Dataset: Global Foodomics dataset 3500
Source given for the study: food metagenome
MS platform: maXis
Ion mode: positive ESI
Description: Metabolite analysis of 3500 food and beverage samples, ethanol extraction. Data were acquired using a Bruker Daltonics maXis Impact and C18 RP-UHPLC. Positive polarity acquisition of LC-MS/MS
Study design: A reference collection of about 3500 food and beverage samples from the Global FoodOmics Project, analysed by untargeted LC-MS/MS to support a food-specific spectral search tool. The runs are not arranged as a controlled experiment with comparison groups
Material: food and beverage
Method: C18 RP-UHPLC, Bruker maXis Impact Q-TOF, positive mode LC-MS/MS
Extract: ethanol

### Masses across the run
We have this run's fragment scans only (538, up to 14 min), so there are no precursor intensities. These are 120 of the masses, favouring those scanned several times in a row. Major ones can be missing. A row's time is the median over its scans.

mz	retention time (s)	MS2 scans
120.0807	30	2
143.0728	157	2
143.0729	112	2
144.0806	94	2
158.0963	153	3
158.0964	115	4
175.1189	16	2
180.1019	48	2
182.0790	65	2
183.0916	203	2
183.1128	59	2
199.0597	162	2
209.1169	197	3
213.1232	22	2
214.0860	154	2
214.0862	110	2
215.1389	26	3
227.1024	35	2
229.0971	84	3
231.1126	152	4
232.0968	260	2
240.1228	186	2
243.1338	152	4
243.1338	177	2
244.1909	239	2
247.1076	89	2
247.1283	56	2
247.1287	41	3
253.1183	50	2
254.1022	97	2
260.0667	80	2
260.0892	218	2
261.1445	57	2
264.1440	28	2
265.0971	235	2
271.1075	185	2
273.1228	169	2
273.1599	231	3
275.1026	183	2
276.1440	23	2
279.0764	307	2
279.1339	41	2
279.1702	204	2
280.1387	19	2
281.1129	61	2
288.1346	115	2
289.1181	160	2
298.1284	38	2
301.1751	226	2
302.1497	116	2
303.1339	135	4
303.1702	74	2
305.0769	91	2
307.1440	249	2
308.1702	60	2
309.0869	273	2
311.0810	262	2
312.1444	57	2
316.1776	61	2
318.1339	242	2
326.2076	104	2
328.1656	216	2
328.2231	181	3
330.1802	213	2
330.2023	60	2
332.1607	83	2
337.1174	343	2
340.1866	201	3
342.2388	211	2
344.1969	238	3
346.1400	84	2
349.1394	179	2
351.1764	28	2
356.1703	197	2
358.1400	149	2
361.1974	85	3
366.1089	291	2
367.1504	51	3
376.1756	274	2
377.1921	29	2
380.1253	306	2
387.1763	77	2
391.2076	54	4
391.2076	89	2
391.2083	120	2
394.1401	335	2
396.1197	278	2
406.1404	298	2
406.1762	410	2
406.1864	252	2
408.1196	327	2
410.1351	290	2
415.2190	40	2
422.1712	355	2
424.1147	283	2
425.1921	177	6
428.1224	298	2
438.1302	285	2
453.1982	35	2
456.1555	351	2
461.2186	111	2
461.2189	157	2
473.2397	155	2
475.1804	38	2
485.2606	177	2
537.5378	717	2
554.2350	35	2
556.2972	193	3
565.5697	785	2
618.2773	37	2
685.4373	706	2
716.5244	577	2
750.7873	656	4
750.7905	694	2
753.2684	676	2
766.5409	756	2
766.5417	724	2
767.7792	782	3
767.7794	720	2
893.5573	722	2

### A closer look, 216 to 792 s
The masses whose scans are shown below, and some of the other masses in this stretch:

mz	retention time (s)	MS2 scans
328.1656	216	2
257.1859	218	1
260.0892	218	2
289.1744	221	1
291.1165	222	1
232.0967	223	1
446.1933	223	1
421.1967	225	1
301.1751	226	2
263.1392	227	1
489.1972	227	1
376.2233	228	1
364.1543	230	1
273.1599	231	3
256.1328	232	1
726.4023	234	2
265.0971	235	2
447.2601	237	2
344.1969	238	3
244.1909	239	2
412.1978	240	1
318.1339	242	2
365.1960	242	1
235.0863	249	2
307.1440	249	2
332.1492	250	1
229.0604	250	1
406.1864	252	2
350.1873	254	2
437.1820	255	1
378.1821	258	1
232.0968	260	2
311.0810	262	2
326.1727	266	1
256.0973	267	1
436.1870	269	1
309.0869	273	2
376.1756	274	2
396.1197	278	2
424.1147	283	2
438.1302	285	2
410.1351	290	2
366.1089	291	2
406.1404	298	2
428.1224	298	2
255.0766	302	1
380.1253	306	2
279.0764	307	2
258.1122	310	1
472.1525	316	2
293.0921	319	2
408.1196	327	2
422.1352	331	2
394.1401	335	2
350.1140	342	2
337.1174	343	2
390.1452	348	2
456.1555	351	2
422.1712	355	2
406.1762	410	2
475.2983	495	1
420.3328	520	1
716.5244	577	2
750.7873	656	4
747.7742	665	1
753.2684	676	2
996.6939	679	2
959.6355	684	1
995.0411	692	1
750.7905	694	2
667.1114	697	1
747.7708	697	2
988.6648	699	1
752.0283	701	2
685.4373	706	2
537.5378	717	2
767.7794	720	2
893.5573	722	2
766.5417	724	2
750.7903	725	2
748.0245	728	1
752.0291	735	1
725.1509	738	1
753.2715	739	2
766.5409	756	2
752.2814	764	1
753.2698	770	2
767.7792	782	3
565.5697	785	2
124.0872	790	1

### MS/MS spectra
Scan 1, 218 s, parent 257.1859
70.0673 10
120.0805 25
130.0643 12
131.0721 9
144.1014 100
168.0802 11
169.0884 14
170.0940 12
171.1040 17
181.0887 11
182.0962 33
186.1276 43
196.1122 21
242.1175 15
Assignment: Ion C13H25N2O3+, likely [M+H]+ of C13H24N2O3; structure open. Likely class: Carboxylic acids and derivatives. This scan alone may not settle the call.
Structure candidates for C13H24N2O3 [M+H]+, most likely first: 0.07 CCOC(=O)C1CCCN1C(=O)C(N)C(C)CC; 0.06 CCOC(=O)C1CCCN1C(=O)C(N)CC(C)C (in silico); 0.87 not listed
Peaks: m/z 120.0805 C8H10N+; m/z 130.0643 C9H8N+; m/z 144.1014 C7H14NO2+; m/z 171.1040 C12H13N+•; m/z 186.1276 C13H16N+

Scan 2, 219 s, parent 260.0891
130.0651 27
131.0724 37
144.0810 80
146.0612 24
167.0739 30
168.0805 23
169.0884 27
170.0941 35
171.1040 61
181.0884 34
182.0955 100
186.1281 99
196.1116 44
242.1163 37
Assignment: Low-mass fragments fit 144.0810 C10H10N+, 130.0651 C9H8N+.

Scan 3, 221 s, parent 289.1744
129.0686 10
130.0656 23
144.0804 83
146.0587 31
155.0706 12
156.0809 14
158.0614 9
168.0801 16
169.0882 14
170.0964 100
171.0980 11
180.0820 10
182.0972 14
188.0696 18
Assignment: Low-mass fragments fit 170.0964 C12H12N+, 156.0809 C11H10N+, 155.0706 C8H11O3+, 144.0804 C10H10N+, 130.0656 C9H8N+.

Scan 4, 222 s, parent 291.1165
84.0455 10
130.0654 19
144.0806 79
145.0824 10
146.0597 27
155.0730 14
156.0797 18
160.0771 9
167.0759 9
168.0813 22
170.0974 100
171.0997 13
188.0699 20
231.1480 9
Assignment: Ion C15H19N2O2S+, likely [M+H]+ of C15H18N2O2S; structure open.
Structure candidates for C15H18N2O2S [M+H]+, most likely first: 0.18 CSCCC1NC(C(=O)O)Cc2c1[nH]c1ccccc21 (in silico); 0.82 not listed
Peaks: m/z 130.0654 C9H8N+; m/z 144.0806 C10H10N+; m/z 146.0597 C9H8NO+; m/z 155.0730 C11H9N+•; m/z 168.0813 C12H10N+; m/z 170.0974 C12H12N+; m/z 188.0699 C11H10NO2+

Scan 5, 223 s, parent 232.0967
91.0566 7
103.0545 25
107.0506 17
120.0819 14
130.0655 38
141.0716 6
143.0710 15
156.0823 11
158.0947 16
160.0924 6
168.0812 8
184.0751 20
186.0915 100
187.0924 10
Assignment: Best ion formula, uncertain: C13H14NO3+. This ion alone may not settle the call.
Peaks: m/z 103.0545 C8H7+; m/z 130.0655 C9H8N+; m/z 143.0710 C7H11O3+; m/z 168.0812 C12H10N+; m/z 184.0751 C12H10NO+; m/z 186.0915 C12H12NO+

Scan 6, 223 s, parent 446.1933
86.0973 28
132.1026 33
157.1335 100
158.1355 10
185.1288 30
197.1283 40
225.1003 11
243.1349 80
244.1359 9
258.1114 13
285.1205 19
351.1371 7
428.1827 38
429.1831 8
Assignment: Neutral losses: H2O to 428.1827. Low-mass fragments fit 157.1335 C8H17N2O+.

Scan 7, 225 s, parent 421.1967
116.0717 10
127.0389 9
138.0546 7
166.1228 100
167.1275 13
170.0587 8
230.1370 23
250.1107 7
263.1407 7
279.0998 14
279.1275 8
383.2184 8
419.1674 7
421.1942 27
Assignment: Low-mass fragments fit 166.1228 C10H16NO+, 138.0546 C7H8NO2+, 127.0389 C6H7O3+.

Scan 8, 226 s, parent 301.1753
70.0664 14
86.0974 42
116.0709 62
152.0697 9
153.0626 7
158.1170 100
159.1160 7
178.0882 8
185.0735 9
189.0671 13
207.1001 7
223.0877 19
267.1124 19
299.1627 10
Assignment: Best ion formula, uncertain: C14H25N2O5+. The call may need more than this one scan.
Peaks: m/z 86.0974 C5H12N+; m/z 116.0709 C5H10NO2+; m/z 152.0697 C8H10NO2+; m/z 158.1170 C8H16NO2+; m/z 159.1160 C12H15+

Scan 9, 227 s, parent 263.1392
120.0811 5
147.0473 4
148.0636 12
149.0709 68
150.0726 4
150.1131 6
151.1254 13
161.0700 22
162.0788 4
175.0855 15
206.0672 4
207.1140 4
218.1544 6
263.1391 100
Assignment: Best ion formula, uncertain: C14H19N2O3+. Possibly formed in the source.
Peaks: m/z 120.0811 C8H10N+; m/z 148.0636 C8H8N2O+•; m/z 149.0709 C8H9N2O+; m/z 161.0700 C9H9N2O+; m/z 263.1391 precursor

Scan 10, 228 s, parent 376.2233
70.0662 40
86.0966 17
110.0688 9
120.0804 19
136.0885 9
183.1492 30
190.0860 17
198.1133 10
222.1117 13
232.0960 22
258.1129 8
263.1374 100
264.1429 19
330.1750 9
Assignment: Best ion formula, uncertain: C20H30N3O4+.

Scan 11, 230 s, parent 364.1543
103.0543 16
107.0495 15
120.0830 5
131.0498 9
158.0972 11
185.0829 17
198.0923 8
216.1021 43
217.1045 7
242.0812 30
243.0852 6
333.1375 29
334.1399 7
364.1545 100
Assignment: Best ion formula, uncertain: C22H22NO4+.
Peaks: m/z 103.0543 C8H7+; m/z 107.0495 C7H7O+; m/z 131.0498 C9H7O+; m/z 158.0972 C11H12N+; m/z 185.0829 C12H11NO+•; m/z 198.0923 C13H12NO+; m/z 216.1021 C13H14NO2+; m/z 242.0812 C14H12NO3+; m/z 364.1545 precursor

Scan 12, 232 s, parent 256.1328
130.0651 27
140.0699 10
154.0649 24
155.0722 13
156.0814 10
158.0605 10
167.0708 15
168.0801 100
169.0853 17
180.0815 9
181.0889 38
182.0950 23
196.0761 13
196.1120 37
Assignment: Ion C16H18NO2+, likely [M+H]+ of C16H17NO2; structure open.
Structure candidates, most likely first: 0.08 Prodolic acid, CCCC1(CC(=O)O)OCCc2c1[nH]c1ccccc21 as [M+H-H2O]+; 0.03 3-[7-(3-methylbut-2-enyl)-1H-indol-3-yl]prop-2-enoic acid, CC(C)=CCc1cccc2c(C=CC(=O)O)c[nH]c12 as [M+H]+; 0.89 not listed
Peaks: m/z 130.0651 C9H8N+; m/z 140.0699 C7H10NO2+; m/z 154.0649 C11H8N+; m/z 155.0722 C11H9N+•; m/z 156.0814 C11H10N+; m/z 158.0605 C10H8NO+; m/z 168.0801 C12H10N+; m/z 180.0815 C13H10N+; m/z 181.0889 C13H11N+•; m/z 196.0761 C13H10NO+; m/z 196.1120 C14H14N+

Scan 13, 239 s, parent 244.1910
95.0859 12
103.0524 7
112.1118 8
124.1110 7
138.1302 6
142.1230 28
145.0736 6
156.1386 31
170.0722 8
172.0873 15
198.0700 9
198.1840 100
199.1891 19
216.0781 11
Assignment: The ion is C13H26NO3+. This scan alone may not settle the call.

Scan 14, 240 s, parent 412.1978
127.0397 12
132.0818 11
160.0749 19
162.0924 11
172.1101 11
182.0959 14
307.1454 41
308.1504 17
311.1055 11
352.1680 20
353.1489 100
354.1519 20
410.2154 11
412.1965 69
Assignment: Best ion formula, uncertain: C21H26N5O4+.
Peaks: m/z 127.0397 C6H7O3+; m/z 132.0818 C9H10N+; m/z 160.0749 C10H10NO+; m/z 182.0959 C13H12N+; m/z 311.1055 C20H13N3O+•; m/z 353.1489 C20H21N2O4+; m/z 412.1965 precursor

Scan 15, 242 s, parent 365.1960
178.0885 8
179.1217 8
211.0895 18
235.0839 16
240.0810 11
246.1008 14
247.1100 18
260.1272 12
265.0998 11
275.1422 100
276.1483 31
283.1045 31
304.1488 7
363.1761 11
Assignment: The ion is C20H29O6+. This scan alone may not settle the call.

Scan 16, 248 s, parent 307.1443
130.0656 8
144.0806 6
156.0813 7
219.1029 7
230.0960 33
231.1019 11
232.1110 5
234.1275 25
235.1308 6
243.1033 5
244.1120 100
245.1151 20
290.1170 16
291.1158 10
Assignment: Tentatively O=C(O)C1Cc2c([nH]c3ccccc23)C(Cc2ccccc2)N1 (C19H18N2O2, [M+H]+).
Structure candidates for C19H18N2O2 [M+H]+, most likely first: 0.68 O=C(O)C1Cc2c([nH]c3ccccc23)C(Cc2ccccc2)N1; 0.32 not listed
Peaks: m/z 130.0656 C9H8N+; m/z 144.0806 C10H10N+; m/z 156.0813 C11H10N+; m/z 230.0960 C17H12N+; m/z 234.1275 C17H16N+; m/z 244.1120 C18H14N+; m/z 290.1170 C19H16NO2+

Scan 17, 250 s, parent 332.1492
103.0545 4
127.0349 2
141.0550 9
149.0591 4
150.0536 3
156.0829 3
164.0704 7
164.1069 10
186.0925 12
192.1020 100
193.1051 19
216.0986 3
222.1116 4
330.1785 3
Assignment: Ion C18H22NO5+, likely [M+H]+ of C18H21NO5; structure open.
Peaks: m/z 103.0545 C8H7+; m/z 141.0550 C7H9O3+; m/z 149.0591 C9H9O2+; m/z 164.0704 C9H10NO2+; m/z 164.1069 C10H14NO+; m/z 192.1020 C11H14NO2+

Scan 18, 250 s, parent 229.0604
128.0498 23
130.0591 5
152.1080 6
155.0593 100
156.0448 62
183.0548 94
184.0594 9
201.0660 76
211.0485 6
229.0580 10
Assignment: Ion C12H9N2O3+, likely [M+H]+ of C12H8N2O3; structure open.
Structure candidates for C12H8N2O3 [M+H]+, most likely first: 0.03 4-oxo-1,5-dihydropyrido[3,2-b]indole-2-carboxylic acid, O=C(O)c1cc(=O)c2[nH]c3ccccc3c2[nH]1; 0.03 5-oxo-2,9-dihydropyrido[3,4-b]indole-3-carboxylic acid, O=C(O)c1cc2c(c[nH]1)[nH]c1cccc(=O)c12; 0.03 8-hydroxy-9H-pyrido[3,4-b]indole-3-carboxylic acid, O=C(O)c1cc2c(cn1)[nH]c1c(O)cccc12; 0.03 6-Hydroxy-beta-carboline-1-carboxylic acid, O=C(O)c1nccc2c1[nH]c1ccc(O)cc12; 0.88 not listed
Peaks: m/z 128.0498 C9H6N+; m/z 156.0448 C10H6NO+; m/z 183.0548 C11H7N2O+; m/z 201.0660 C11H9N2O2+

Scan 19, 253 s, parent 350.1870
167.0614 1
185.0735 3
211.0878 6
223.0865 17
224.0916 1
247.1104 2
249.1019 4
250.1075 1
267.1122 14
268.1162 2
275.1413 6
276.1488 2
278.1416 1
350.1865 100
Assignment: Best ion formula, uncertain: C21H24N3O2+.
Peaks: m/z 167.0614 C11H7N2+; m/z 223.0865 C14H11N2O+; m/z 247.1104 C16H13N3+•; m/z 249.1019 C16H13N2O+; m/z 267.1122 C16H15N2O2+; m/z 275.1413 C18H17N3+•; m/z 276.1488 C18H18N3+; m/z 350.1865 precursor

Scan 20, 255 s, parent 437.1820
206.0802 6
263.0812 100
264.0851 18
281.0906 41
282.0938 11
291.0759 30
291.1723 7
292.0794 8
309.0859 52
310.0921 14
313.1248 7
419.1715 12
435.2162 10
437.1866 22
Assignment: The ion is C23H25N4O5+.

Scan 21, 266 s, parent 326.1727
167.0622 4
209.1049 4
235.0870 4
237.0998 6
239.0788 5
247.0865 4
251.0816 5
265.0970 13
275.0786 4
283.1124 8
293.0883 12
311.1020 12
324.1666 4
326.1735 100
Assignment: The ion is C18H25NNaO3+. This ion alone may not settle the call.

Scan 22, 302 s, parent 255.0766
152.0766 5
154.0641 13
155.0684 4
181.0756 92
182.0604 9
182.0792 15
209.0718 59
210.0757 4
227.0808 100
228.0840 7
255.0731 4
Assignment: Ion C14H11N2O3+, likely [M+H]+ of C14H10N2O3; structure open.
Structure candidates for C14H10N2O3 [M+H]+, most likely first: 0.15 9H-Pyrido(3,4-b)indole-3-carboxylic acid, 1-acetyl-, CC(=O)c1nc(C(=O)O)cc2c1[nH]c1ccccc12; 0.10 O=C(O)c1cc2c([nH]c3ccccc32)c(C=CO)n1 (in silico); 0.75 not listed
Peaks: m/z 181.0756 C12H9N2+; m/z 182.0604 C12H8NO+; m/z 209.0718 C13H9N2O+; m/z 227.0808 C13H11N2O2+

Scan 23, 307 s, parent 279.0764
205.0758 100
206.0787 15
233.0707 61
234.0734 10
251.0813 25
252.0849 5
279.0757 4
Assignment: Ion C16H11N2O3+, likely [M+H]+ of C16H10N2O3; structure open.
Structure candidates for C16H10N2O3 [M+H]+, most likely first: 0.17 1-(furan-3-yl)-9H-pyrido[3,4-b]indole-3-carboxylic acid, O=C(O)c1cc2c([nH]c3ccccc32)c(-c2ccoc2)n1; 0.15 Dehydroxymethylflazine, O=C(O)c1cc2c([nH]c3ccccc32)c(-c2ccco2)n1; 0.68 not listed
Peaks: m/z 205.0758 C14H9N2+; m/z 233.0707 C15H9N2O+; m/z 251.0813 C15H11N2O2+; m/z 279.0757 precursor

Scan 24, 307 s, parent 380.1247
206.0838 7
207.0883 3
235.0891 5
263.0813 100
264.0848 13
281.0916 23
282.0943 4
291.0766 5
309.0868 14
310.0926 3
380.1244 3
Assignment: Ion C20H18N3O5+, likely [M+H]+ of C20H17N3O5; structure open.
Structure candidates for C20H17N3O5 [M+H]+, most likely first: 0.20 CC(NC(=O)c1cc2c([nH]c3ccccc32)c(-c2ccc(CO)o2)n1)C(=O)O (in silico); 0.80 not listed
Peaks: m/z 263.0813 C16H11N2O2+; m/z 281.0916 C16H13N2O3+; m/z 291.0766 C17H11N2O3+; m/z 309.0868 C17H13N2O4+; m/z 380.1244 precursor

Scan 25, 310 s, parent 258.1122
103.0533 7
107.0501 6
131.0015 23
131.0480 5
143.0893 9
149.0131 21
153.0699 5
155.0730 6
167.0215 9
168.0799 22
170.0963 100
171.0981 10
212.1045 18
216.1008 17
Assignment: Ion C15H16NO3+, likely [M+H]+ of C15H15NO3; structure open.
Peaks: m/z 103.0533 C8H7+; m/z 107.0501 C7H7O+; m/z 153.0699 C12H9+; m/z 168.0799 C12H10N+; m/z 170.0963 C12H12N+

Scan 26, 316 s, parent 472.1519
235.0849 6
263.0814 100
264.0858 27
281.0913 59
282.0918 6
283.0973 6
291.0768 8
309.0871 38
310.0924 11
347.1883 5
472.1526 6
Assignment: Ion C26H22N3O6+, likely [M+H]+ of C26H21N3O6; structure open.
Structure candidates for C26H21N3O6 [M+H]+, most likely first: 0.21 O=C(NC(Cc1ccc(O)cc1)C(=O)O)c1cc2c([nH]c3ccccc32)c(-c2ccc(CO)o2)n1 (in silico); 0.79 not listed
Peaks: m/z 263.0814 C16H11N2O2+; m/z 281.0913 C16H13N2O3+; m/z 291.0768 C17H11N2O3+; m/z 309.0871 C17H13N2O4+; m/z 472.1526 precursor

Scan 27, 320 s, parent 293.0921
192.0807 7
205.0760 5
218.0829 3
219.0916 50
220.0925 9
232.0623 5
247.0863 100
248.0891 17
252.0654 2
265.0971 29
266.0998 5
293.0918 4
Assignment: Ion C17H13N2O3+, likely [M+H]+ of C17H12N2O3; structure open.
Structure candidates for C17H12N2O3 [M+H]+, most likely first: 0.17 Cc1ccc(-c2nc(C(=O)O)cc3c2[nH]c2ccccc23)o1 (in silico); 0.06 O=C(O)Cc1c2ccccc2n2c1[nH]c(=O)c1ccccc12; 0.77 not listed
Peaks: m/z 192.0807 C14H10N+; m/z 205.0760 C14H9N2+; m/z 219.0916 C15H11N2+; m/z 247.0863 C16H11N2O+; m/z 265.0971 C16H13N2O2+; m/z 293.0918 precursor

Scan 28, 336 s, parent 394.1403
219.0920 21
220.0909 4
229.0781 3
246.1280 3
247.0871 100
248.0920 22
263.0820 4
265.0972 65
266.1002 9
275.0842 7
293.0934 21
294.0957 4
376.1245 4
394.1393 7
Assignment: Ion C21H20N3O5+, likely [M+H]+ of C21H19N3O5; structure open.
Peaks: m/z 219.0920 C15H11N2+; m/z 247.0871 C16H11N2O+; m/z 265.0972 C16H13N2O2+; m/z 394.1393 precursor

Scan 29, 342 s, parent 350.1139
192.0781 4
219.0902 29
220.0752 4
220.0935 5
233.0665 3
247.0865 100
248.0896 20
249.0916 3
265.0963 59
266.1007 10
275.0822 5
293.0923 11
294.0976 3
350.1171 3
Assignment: Ion C19H16N3O4+, likely [M+H]+ of C19H15N3O4; structure open. Likely class: Carboxylic acids and derivatives.
Peaks: m/z 247.0865 C16H11N2O+; m/z 265.0963 C16H13N2O2+; m/z 275.0822 C17H11N2O2+; m/z 293.0923 C17H13N2O3+; m/z 350.1171 precursor

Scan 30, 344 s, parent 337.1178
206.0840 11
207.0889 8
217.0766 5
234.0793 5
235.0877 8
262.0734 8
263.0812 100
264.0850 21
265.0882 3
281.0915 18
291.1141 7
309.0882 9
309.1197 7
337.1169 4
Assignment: Reads as metal adduct ion.

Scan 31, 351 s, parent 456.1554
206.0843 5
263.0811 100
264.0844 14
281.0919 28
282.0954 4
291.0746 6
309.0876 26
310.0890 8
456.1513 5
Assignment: Ion C26H22N3O5+, likely [M+H]+ of C26H21N3O5; structure open.
Structure candidates for C26H21N3O5 [M+H]+, most likely first: 0.21 O=C(NC(Cc1ccccc1)C(=O)O)c1cc2c([nH]c3ccccc32)c(-c2ccc(CO)o2)n1 (in silico); 0.79 not listed
Peaks: m/z 263.0811 C16H11N2O2+; m/z 281.0919 C16H13N2O3+; m/z 309.0876 C17H13N2O4+; m/z 456.1513 precursor

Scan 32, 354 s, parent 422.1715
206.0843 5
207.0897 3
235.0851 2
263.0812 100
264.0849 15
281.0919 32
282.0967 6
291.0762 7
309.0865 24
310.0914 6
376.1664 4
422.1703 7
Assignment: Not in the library, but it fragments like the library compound (CC(C)CC(NC(=O)c1cc(-c2ccccn2)nc2ccccc12)C(=O)O) offset by +58.0055 = +C2H2O2. 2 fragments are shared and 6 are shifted. Ion C23H24N3O5+, neutral C23H23N3O5. The scaffold is a hypothesis.
Peaks: m/z 263.0812 C16H11N2O2+; m/z 281.0919 C16H13N2O3+; m/z 291.0762 C17H11N2O3+; m/z 309.0865 C17H13N2O4+; m/z 376.1664 C22H22N3O3+; m/z 422.1703 precursor

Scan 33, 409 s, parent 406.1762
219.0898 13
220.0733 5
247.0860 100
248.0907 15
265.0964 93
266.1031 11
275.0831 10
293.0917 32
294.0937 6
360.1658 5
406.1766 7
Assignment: Ion C23H24N3O4+, likely [M+H]+ of C23H23N3O4; structure open. Likely class: Carboxylic acids and derivatives.
Peaks: m/z 219.0898 C12H13NO3+•; m/z 247.0860 C16H11N2O+; m/z 265.0964 C16H13N2O2+; m/z 293.0917 C17H13N2O3+; m/z 406.1766 precursor

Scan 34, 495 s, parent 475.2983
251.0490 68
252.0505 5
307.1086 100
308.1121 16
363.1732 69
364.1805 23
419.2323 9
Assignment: Ion C28H44O4P+, likely [M+H]+ of C28H43O4P; structure open. Likely class: Organic phosphoric acids and derivatives.
Peaks: m/z 307.1086 C16H20O4P+; m/z 363.1732 C20H28O4P+; m/z 364.1805 C20H29O4P+•

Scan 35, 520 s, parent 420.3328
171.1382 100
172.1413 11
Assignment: Likely Triethylene glycol bis(2-ethylhexanoate), CCCCC(CC)C(=O)OCCOCCOCCOC(=O)C(CC)CCCC (C22H42O6, [M+NH4]+).
Structure candidates for C22H42O6 [M+NH4]+, most likely first: 0.77 Triethylene glycol bis(2-ethylhexanoate), CCCCC(CC)C(=O)OCCOCCOCCOC(=O)C(CC)CCCC; 0.23 not listed
Peaks: m/z 171.1382 C10H19O2+ from *CCOC(=O)C(CC)CCCC

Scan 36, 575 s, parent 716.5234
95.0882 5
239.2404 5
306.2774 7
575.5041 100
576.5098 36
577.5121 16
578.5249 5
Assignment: Lipid: PE 34:2 (C39H74NO8P, [M+H]+). Sum composition; the individual chains are not resolved.
Peaks: m/z 575.5041 C37H67O4+

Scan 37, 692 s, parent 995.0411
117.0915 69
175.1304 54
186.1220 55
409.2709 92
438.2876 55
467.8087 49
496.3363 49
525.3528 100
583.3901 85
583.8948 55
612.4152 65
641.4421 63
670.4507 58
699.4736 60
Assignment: Low-mass fragments fit 117.0915 C6H13O2+.

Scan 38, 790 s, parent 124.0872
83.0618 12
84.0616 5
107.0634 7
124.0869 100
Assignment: The ion is C6H10N3+. This scan alone may not settle the call.

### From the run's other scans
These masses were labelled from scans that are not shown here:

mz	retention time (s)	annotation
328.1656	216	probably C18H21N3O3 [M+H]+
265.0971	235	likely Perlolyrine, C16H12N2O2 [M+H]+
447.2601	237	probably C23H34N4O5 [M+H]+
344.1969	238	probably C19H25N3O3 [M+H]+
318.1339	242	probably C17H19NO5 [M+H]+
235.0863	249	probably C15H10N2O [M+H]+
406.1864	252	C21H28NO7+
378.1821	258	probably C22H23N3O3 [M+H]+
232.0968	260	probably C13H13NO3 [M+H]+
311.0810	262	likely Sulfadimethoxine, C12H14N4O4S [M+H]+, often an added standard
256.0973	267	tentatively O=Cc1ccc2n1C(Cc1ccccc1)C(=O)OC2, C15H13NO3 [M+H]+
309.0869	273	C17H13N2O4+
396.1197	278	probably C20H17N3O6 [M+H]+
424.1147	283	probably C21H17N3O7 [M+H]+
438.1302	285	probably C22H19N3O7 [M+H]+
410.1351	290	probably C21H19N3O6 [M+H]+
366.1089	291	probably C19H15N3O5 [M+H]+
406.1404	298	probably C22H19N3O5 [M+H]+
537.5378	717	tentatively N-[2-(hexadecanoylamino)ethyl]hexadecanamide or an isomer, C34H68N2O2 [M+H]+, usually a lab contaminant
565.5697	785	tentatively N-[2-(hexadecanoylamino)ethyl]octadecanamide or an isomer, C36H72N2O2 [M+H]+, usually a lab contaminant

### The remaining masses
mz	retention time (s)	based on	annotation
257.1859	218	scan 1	probably C13H24N2O3 [M+H]+
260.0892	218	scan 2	unlabelled
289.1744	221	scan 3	unlabelled
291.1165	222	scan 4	probably C15H18N2O2S [M+H]+
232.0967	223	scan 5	tentatively C13H14NO3+
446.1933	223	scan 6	unlabelled
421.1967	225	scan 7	unlabelled
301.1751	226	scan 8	tentatively C14H25N2O5+
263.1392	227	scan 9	tentatively C14H19N2O3+
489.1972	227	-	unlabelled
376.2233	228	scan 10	tentatively C20H30N3O4+
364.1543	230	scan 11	tentatively C22H22NO4+
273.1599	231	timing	probably [M+NH4]+ of the molecule that gives 256.1328 (C16H17NO2)
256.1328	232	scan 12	probably C16H17NO2 [M+H]+
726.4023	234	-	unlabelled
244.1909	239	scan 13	probably C13H26NO3+
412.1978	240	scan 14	tentatively C21H26N5O4+
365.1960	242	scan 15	probably C20H29O6+
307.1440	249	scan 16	tentatively O=C(O)C1Cc2c([nH]c3ccccc23)C(Cc2ccccc2)N1, C19H18N2O2 [M+H]+
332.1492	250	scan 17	probably C18H21NO5 [M+H]+
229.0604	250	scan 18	probably C12H8N2O3 [M+H]+
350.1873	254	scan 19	tentatively C21H24N3O2+
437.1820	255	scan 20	probably C23H25N4O5+
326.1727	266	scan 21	probably C18H25NNaO3+
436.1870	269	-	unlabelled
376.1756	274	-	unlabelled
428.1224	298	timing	probably [M+Na]+ of the molecule that gives 406.1404 (C22H19N3O5)
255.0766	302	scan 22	probably C14H10N2O3 [M+H]+
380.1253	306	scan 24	probably C20H17N3O5 [M+H]+
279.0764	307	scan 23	probably C16H10N2O3 [M+H]+
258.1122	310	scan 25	probably C15H15NO3 [M+H]+
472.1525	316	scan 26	probably C26H21N3O6 [M+H]+
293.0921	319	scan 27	probably C17H12N2O3 [M+H]+
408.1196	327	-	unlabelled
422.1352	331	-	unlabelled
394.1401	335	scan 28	probably C21H19N3O5 [M+H]+
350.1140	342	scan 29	probably C19H15N3O4 [M+H]+
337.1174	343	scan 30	probably a metal adduct ion
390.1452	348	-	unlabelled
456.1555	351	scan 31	probably C26H21N3O5 [M+H]+
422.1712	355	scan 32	C23H24N3O5+
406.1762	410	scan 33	probably C23H23N3O4 [M+H]+
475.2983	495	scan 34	probably C28H43O4P [M+H]+
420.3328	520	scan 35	likely Triethylene glycol bis(2-ethylhexanoate), C22H42O6 [M+NH4]+, usually a lab contaminant
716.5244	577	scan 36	PE 34:2, C39H74NO8P [M+H]+
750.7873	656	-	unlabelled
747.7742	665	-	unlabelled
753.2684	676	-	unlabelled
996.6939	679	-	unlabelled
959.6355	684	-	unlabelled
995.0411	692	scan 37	unlabelled
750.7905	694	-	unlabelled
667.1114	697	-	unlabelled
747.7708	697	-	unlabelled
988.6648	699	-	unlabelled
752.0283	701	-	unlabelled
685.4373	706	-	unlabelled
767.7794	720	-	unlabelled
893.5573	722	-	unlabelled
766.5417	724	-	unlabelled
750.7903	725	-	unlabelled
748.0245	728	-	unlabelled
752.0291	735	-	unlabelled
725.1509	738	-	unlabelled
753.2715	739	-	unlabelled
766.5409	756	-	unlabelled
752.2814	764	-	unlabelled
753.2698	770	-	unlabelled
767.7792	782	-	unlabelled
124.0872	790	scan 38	probably C6H10N3+

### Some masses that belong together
- At 232 s, 2 masses probably come from one molecule, C16H17NO2: 256.1328 [M+H]+ and 273.1599 [M+NH4]+.
- At 298 s, 2 masses probably come from one molecule, C22H19N3O5: 406.1404 [M+H]+ and 428.1224 [M+Na]+.